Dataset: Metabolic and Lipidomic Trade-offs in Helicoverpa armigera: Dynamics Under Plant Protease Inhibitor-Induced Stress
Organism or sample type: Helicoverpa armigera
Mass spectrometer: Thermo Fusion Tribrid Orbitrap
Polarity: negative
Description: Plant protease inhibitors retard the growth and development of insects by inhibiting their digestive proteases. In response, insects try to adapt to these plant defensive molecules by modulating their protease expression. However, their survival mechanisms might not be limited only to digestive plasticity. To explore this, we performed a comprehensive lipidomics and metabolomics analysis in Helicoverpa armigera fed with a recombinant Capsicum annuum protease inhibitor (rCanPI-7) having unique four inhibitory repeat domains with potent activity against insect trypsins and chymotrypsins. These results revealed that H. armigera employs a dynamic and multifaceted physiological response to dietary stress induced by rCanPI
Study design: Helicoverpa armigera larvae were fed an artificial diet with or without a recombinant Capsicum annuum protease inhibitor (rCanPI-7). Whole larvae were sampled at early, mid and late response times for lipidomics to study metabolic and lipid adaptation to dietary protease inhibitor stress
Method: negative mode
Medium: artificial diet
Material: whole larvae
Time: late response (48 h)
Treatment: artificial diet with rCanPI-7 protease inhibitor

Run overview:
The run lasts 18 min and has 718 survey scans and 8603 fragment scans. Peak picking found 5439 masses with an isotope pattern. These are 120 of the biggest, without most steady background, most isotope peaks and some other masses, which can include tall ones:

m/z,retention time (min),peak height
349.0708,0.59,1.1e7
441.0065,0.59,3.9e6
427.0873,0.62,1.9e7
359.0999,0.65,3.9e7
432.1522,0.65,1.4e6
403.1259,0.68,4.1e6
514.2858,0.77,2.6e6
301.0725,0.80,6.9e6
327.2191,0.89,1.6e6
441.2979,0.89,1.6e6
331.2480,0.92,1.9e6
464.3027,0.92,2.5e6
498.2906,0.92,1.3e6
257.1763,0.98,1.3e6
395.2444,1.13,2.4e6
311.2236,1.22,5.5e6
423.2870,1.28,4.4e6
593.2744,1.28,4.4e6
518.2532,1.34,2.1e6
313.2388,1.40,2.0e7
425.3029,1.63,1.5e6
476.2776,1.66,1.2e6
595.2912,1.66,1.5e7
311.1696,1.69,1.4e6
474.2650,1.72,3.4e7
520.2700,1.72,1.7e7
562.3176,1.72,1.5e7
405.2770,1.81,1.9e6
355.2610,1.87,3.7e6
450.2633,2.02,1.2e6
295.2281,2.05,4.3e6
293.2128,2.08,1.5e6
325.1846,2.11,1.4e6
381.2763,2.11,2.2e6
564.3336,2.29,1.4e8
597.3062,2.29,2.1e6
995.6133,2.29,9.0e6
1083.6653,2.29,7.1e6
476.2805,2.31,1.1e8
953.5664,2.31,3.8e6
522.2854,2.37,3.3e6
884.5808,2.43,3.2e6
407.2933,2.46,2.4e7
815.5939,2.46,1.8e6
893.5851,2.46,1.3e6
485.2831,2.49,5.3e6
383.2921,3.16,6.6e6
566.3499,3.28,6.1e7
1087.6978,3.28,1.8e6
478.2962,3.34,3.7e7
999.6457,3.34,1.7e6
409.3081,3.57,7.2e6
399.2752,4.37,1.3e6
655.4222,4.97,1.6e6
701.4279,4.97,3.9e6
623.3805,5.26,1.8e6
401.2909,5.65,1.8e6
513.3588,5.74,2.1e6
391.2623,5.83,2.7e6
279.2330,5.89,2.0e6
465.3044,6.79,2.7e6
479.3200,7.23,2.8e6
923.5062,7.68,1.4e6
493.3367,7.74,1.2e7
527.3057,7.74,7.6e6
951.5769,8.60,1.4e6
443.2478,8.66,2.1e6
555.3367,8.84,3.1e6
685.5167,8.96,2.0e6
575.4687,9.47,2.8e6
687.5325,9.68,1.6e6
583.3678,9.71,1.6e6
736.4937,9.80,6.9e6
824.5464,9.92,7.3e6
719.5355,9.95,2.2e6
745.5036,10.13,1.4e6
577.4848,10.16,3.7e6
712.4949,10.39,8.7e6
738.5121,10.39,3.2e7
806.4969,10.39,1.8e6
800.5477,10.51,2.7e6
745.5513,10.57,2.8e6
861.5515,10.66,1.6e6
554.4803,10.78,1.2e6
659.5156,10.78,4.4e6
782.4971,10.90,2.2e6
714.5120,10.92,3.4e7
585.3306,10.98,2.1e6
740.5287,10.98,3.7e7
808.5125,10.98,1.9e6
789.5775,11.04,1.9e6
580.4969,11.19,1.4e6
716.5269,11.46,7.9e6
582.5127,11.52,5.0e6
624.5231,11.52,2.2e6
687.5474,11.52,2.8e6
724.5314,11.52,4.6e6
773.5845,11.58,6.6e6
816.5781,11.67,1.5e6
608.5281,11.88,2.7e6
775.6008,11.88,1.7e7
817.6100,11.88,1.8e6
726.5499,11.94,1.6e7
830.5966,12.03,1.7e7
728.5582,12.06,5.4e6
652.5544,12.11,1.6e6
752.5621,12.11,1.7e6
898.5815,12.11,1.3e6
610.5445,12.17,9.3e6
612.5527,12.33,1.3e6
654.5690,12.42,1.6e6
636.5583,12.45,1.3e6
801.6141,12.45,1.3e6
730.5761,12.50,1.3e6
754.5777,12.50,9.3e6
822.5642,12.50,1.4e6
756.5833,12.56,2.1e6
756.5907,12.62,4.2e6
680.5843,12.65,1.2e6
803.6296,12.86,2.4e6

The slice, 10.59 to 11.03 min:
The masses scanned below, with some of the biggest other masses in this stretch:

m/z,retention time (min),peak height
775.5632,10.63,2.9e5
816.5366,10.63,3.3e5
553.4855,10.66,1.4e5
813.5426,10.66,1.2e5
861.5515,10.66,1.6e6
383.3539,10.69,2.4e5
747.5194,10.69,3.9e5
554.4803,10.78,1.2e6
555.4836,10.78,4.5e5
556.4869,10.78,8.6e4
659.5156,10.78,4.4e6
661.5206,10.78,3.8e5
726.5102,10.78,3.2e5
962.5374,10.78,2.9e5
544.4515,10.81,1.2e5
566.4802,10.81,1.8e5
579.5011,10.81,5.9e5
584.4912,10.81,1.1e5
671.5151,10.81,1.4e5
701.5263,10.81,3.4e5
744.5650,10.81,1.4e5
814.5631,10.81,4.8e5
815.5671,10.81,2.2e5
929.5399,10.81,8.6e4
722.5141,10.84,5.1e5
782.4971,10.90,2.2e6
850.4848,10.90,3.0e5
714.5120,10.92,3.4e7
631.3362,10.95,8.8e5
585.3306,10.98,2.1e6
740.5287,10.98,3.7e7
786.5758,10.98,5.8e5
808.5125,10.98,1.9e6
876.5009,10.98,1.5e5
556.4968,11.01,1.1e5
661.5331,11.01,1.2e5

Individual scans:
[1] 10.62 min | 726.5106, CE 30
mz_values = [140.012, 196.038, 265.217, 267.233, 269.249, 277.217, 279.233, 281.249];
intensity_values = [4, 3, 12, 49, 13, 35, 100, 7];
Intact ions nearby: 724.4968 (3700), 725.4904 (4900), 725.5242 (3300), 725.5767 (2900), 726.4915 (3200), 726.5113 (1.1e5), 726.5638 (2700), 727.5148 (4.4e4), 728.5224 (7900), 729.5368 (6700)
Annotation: Fragments are those of a phosphatidylethanolamine. Mass fits PE 17:1_18:2, C40H74NO8P, as [M-H]-. Chain lengths come from the fragments; sn-positions and double-bond positions are open.
Peak assignments: 281.249 C18H33O2-; 279.233 C18H31O2-; 277.217 C18H29O2-; 269.249 C17H33O2-; 267.233 C17H31O2-; 265.217 C17H29O2-; 140.012 C2H7NO4P-

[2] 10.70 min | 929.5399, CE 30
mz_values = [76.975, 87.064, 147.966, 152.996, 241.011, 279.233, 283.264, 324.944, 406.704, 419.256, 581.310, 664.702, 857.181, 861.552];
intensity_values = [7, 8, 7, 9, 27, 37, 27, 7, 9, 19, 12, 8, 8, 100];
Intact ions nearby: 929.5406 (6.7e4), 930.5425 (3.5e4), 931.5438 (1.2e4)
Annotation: Tentatively the lipid PI 36:2 (C45H83O13P, [M-H+HCOONa]-). This ion alone may not settle the call. (p = 0.50).
Peak assignments: 283.264 C18H35O2-

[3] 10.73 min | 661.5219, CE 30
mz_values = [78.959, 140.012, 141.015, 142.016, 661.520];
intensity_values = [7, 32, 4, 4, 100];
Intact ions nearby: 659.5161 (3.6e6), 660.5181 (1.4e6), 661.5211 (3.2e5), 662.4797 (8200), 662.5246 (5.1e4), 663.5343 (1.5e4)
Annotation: Likely the lipid PE-Cer 34:1;O2 (C36H73N2O6P, [M-H]-). The selected precursor is its M+2 isotope peak. (p = 0.74)

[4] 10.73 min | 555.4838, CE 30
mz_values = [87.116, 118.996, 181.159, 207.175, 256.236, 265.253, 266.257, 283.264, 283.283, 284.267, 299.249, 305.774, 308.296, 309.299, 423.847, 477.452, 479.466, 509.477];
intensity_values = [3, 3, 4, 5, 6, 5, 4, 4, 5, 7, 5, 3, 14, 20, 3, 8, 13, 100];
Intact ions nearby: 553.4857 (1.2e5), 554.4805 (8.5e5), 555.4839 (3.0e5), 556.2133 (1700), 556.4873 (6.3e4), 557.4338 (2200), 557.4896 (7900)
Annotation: The ion is C33H64NO5-. The selected precursor is its M+1 isotope peak.

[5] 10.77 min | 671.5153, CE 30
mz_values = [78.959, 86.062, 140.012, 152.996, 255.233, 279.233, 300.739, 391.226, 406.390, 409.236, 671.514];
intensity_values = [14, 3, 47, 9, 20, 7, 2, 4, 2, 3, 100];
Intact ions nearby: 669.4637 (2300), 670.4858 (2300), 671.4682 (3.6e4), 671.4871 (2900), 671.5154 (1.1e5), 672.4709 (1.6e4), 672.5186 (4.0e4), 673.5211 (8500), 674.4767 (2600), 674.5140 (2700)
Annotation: C37H72N2O6P-; most likely C37H73N2O6P as [M-H]-. No structure assigned. (p = 0.76).
Peak assignments: 671.514 C37H72N2O6P- (precursor); 391.226 C19H36O6P-; 279.233 C18H31O2-; 255.233 C16H31O2-; 152.996 C3H6O5P-; 140.012 C2H7NO4P-; 78.959 O3P-

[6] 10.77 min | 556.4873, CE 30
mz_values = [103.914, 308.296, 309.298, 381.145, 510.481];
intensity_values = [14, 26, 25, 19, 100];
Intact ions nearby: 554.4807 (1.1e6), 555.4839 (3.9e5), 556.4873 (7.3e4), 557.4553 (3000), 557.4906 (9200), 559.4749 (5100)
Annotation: Neutral losses: CH2O2 to 510.481. Formula candidates: C35H62N3O2-, score 0.14. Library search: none.

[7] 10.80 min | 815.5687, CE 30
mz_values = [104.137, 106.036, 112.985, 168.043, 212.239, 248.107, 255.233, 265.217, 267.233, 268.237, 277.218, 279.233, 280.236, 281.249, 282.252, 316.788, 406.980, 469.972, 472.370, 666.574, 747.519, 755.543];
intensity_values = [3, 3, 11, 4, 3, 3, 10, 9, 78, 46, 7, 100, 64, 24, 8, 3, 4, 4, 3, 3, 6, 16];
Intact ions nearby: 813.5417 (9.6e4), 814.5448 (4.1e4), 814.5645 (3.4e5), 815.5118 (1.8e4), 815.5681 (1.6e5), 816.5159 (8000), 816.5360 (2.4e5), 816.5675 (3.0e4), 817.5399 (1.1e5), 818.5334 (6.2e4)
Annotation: Tentative composition C44H81NO10P-.

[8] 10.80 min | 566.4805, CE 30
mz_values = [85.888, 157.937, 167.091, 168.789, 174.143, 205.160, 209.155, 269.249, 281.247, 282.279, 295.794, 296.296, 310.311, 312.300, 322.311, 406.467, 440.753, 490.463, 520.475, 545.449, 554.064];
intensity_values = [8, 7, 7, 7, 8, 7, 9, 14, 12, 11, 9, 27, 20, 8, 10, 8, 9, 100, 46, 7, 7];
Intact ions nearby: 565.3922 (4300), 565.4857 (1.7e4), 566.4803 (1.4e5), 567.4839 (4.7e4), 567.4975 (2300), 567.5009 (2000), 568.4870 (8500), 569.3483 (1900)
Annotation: Tentative composition C34H64NO5-. (p = 0.88).
Peak assignments: 520.475 C33H62NO3- (loss of CH2O2); 490.463 C32H60NO2- (loss of C2H4O3); 322.311 C21H40NO-; 310.311 C20H40NO-; 296.296 C19H38NO-; 282.279 C18H36NO-; 281.247 C18H33O2-; 269.249 C17H33O2-; 209.155 C13H21O2-; 205.160 C14H21O-; 167.091 C6H15O5-

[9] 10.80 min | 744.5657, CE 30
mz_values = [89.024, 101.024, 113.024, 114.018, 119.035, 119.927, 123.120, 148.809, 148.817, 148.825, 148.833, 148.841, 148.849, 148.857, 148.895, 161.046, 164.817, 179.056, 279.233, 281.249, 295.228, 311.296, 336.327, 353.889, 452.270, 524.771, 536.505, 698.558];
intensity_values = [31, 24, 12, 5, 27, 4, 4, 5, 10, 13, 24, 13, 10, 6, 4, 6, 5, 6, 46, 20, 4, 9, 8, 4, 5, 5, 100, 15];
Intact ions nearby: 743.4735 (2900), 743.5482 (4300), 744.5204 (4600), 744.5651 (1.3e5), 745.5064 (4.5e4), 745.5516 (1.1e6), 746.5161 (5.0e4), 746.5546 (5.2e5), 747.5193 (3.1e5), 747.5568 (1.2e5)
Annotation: The ion is C41H78NO10-. (p = 1.00). Class: Sphingolipids.
Peak assignments: 698.558 C40H76NO8- (loss of CH2O2); 536.505 C34H66NO3-; 336.327 C22H42NO-; 311.296 C20H39O2-; 295.228 C18H31O3-; 281.249 C18H33O2-; 279.233 C18H31O2-; 179.056 C6H11O6-; 161.046 C6H9O5-; 119.035 C4H7O4-; 113.024 C5H5O3-; 101.024 C4H5O3-; 89.024 C3H5O3-

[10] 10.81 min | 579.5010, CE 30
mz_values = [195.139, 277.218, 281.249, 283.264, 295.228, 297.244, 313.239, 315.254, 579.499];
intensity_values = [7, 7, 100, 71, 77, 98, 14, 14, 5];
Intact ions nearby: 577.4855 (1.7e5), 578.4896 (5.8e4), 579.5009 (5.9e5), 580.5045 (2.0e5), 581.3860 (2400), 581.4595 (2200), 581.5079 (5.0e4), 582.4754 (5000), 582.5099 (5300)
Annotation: Tentative composition C36H67O5-. (p = 0.68). Class: Fatty Acyls.
Peak assignments: 579.499 C36H67O5- (precursor); 315.254 C18H35O4-; 313.239 C18H33O4-; 297.244 C18H33O3-; 295.228 C18H31O3-; 283.264 C18H35O2-; 281.249 C18H33O2-; 277.218 C18H29O2-; 195.139 C12H19O2-

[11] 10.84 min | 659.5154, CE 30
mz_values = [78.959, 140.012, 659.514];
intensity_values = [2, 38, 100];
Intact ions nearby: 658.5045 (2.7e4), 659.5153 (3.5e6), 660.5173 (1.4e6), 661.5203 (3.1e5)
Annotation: Likely the lipid PE-Cer 34:1;O2 (C36H73N2O6P, [M-H]-). (p = 0.84).
Peak assignments: 659.514 C36H72N2O6P- (precursor); 140.012 C2H7NO4P-; 78.959 O3P-

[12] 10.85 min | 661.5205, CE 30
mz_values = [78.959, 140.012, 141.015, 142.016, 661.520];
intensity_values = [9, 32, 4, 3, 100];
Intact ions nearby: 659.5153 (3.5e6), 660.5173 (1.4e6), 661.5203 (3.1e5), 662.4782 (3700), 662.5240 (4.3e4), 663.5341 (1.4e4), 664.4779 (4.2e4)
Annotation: Likely the lipid PE-Cer 34:1;O2 (C36H73N2O6P, [M-H]-). The selected precursor is its M+2 isotope peak. (p = 0.74)

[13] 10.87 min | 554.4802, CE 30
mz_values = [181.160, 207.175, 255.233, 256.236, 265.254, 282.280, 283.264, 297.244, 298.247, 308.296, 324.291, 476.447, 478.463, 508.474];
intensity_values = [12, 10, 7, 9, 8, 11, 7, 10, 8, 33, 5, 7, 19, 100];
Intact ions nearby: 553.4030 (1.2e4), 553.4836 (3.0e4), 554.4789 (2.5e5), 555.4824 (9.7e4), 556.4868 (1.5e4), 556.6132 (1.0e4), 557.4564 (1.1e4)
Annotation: The ion is C33H64NO5-. (p = 1.00). Class: Sphingolipids.
Peak assignments: 508.474 C32H62NO3- (loss of CH2O2); 478.463 C31H60NO2- (loss of C2H4O3); 476.447 C31H58NO2- (loss of C2H6O3); 324.291 C20H38NO2-; 308.296 C20H38NO-; 297.244 C18H33O3-; 283.264 C18H35O2-; 282.280 C18H36NO-; 265.254 C18H33O-; 255.233 C16H31O2-; 207.175 C14H23O-; 181.160 C12H21O-

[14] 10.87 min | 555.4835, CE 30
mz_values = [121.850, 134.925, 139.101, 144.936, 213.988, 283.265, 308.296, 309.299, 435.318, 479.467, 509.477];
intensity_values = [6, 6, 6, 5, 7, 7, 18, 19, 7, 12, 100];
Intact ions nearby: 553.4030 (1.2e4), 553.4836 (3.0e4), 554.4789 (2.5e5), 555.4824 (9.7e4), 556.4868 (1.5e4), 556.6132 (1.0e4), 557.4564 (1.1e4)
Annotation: The ion is C33H64NO5-. The selected precursor is its M+1 isotope peak.

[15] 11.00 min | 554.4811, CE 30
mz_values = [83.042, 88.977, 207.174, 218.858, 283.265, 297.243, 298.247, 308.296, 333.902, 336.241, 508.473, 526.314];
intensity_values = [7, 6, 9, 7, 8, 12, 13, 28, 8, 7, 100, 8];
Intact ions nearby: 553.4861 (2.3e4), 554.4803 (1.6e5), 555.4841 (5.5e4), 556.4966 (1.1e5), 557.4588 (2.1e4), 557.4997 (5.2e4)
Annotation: The ion is C33H64NO5-. (p = 1.00). Class: Sphingolipids.
Peak assignments: 508.473 C32H62NO3- (loss of CH2O2); 308.296 C20H38NO-; 297.243 C18H33O3-; 283.265 C18H35O2-; 207.174 C14H23O-

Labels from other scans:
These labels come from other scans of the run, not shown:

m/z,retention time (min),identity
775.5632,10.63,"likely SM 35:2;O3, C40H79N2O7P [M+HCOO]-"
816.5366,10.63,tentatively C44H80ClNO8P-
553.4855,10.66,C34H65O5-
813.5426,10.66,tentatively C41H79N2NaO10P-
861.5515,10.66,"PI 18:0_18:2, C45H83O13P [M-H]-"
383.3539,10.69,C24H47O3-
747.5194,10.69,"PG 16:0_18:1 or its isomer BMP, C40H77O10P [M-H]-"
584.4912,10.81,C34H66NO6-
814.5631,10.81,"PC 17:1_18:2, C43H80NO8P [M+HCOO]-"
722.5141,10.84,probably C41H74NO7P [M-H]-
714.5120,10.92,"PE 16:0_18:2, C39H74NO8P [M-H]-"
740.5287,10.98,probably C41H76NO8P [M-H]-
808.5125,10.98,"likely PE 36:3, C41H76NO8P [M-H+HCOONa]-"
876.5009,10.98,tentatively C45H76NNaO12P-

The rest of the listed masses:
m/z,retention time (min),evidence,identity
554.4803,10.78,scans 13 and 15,C33H64NO5-
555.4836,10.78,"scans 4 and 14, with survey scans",probably an isotope peak of 554.4803
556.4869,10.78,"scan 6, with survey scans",probably an isotope peak of 554.4803
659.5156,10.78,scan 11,"likely PE-Cer 34:1;O2, C36H73N2O6P [M-H]-"
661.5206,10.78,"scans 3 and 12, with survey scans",probably an isotope peak of 659.5156
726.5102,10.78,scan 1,"PE 17:1_18:2, C40H74NO8P [M-H]-"
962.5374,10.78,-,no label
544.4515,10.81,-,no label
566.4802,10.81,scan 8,tentatively C34H64NO5-
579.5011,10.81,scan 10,tentatively C36H67O5-
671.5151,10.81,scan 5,probably C37H73N2O6P [M-H]-
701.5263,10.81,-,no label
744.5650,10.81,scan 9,C41H78NO10-
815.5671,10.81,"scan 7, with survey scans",probably an isotope peak of 814.5631
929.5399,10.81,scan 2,"tentatively PI 36:2, C45H83O13P [M-H+HCOONa]-"
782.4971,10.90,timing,probably [M-H+HCOONa]- of the molecule that gives 714.5120 (PE 16:0_18:2)
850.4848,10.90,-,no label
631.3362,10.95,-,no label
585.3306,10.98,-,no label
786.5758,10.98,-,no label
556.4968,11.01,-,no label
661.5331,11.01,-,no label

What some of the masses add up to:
- At 10.92 min, 2 masses probably come from one molecule, PE 16:0_18:2 (C39H74NO8P): 714.5120 [M-H]- and 782.4971 [M-H+HCOONa]-.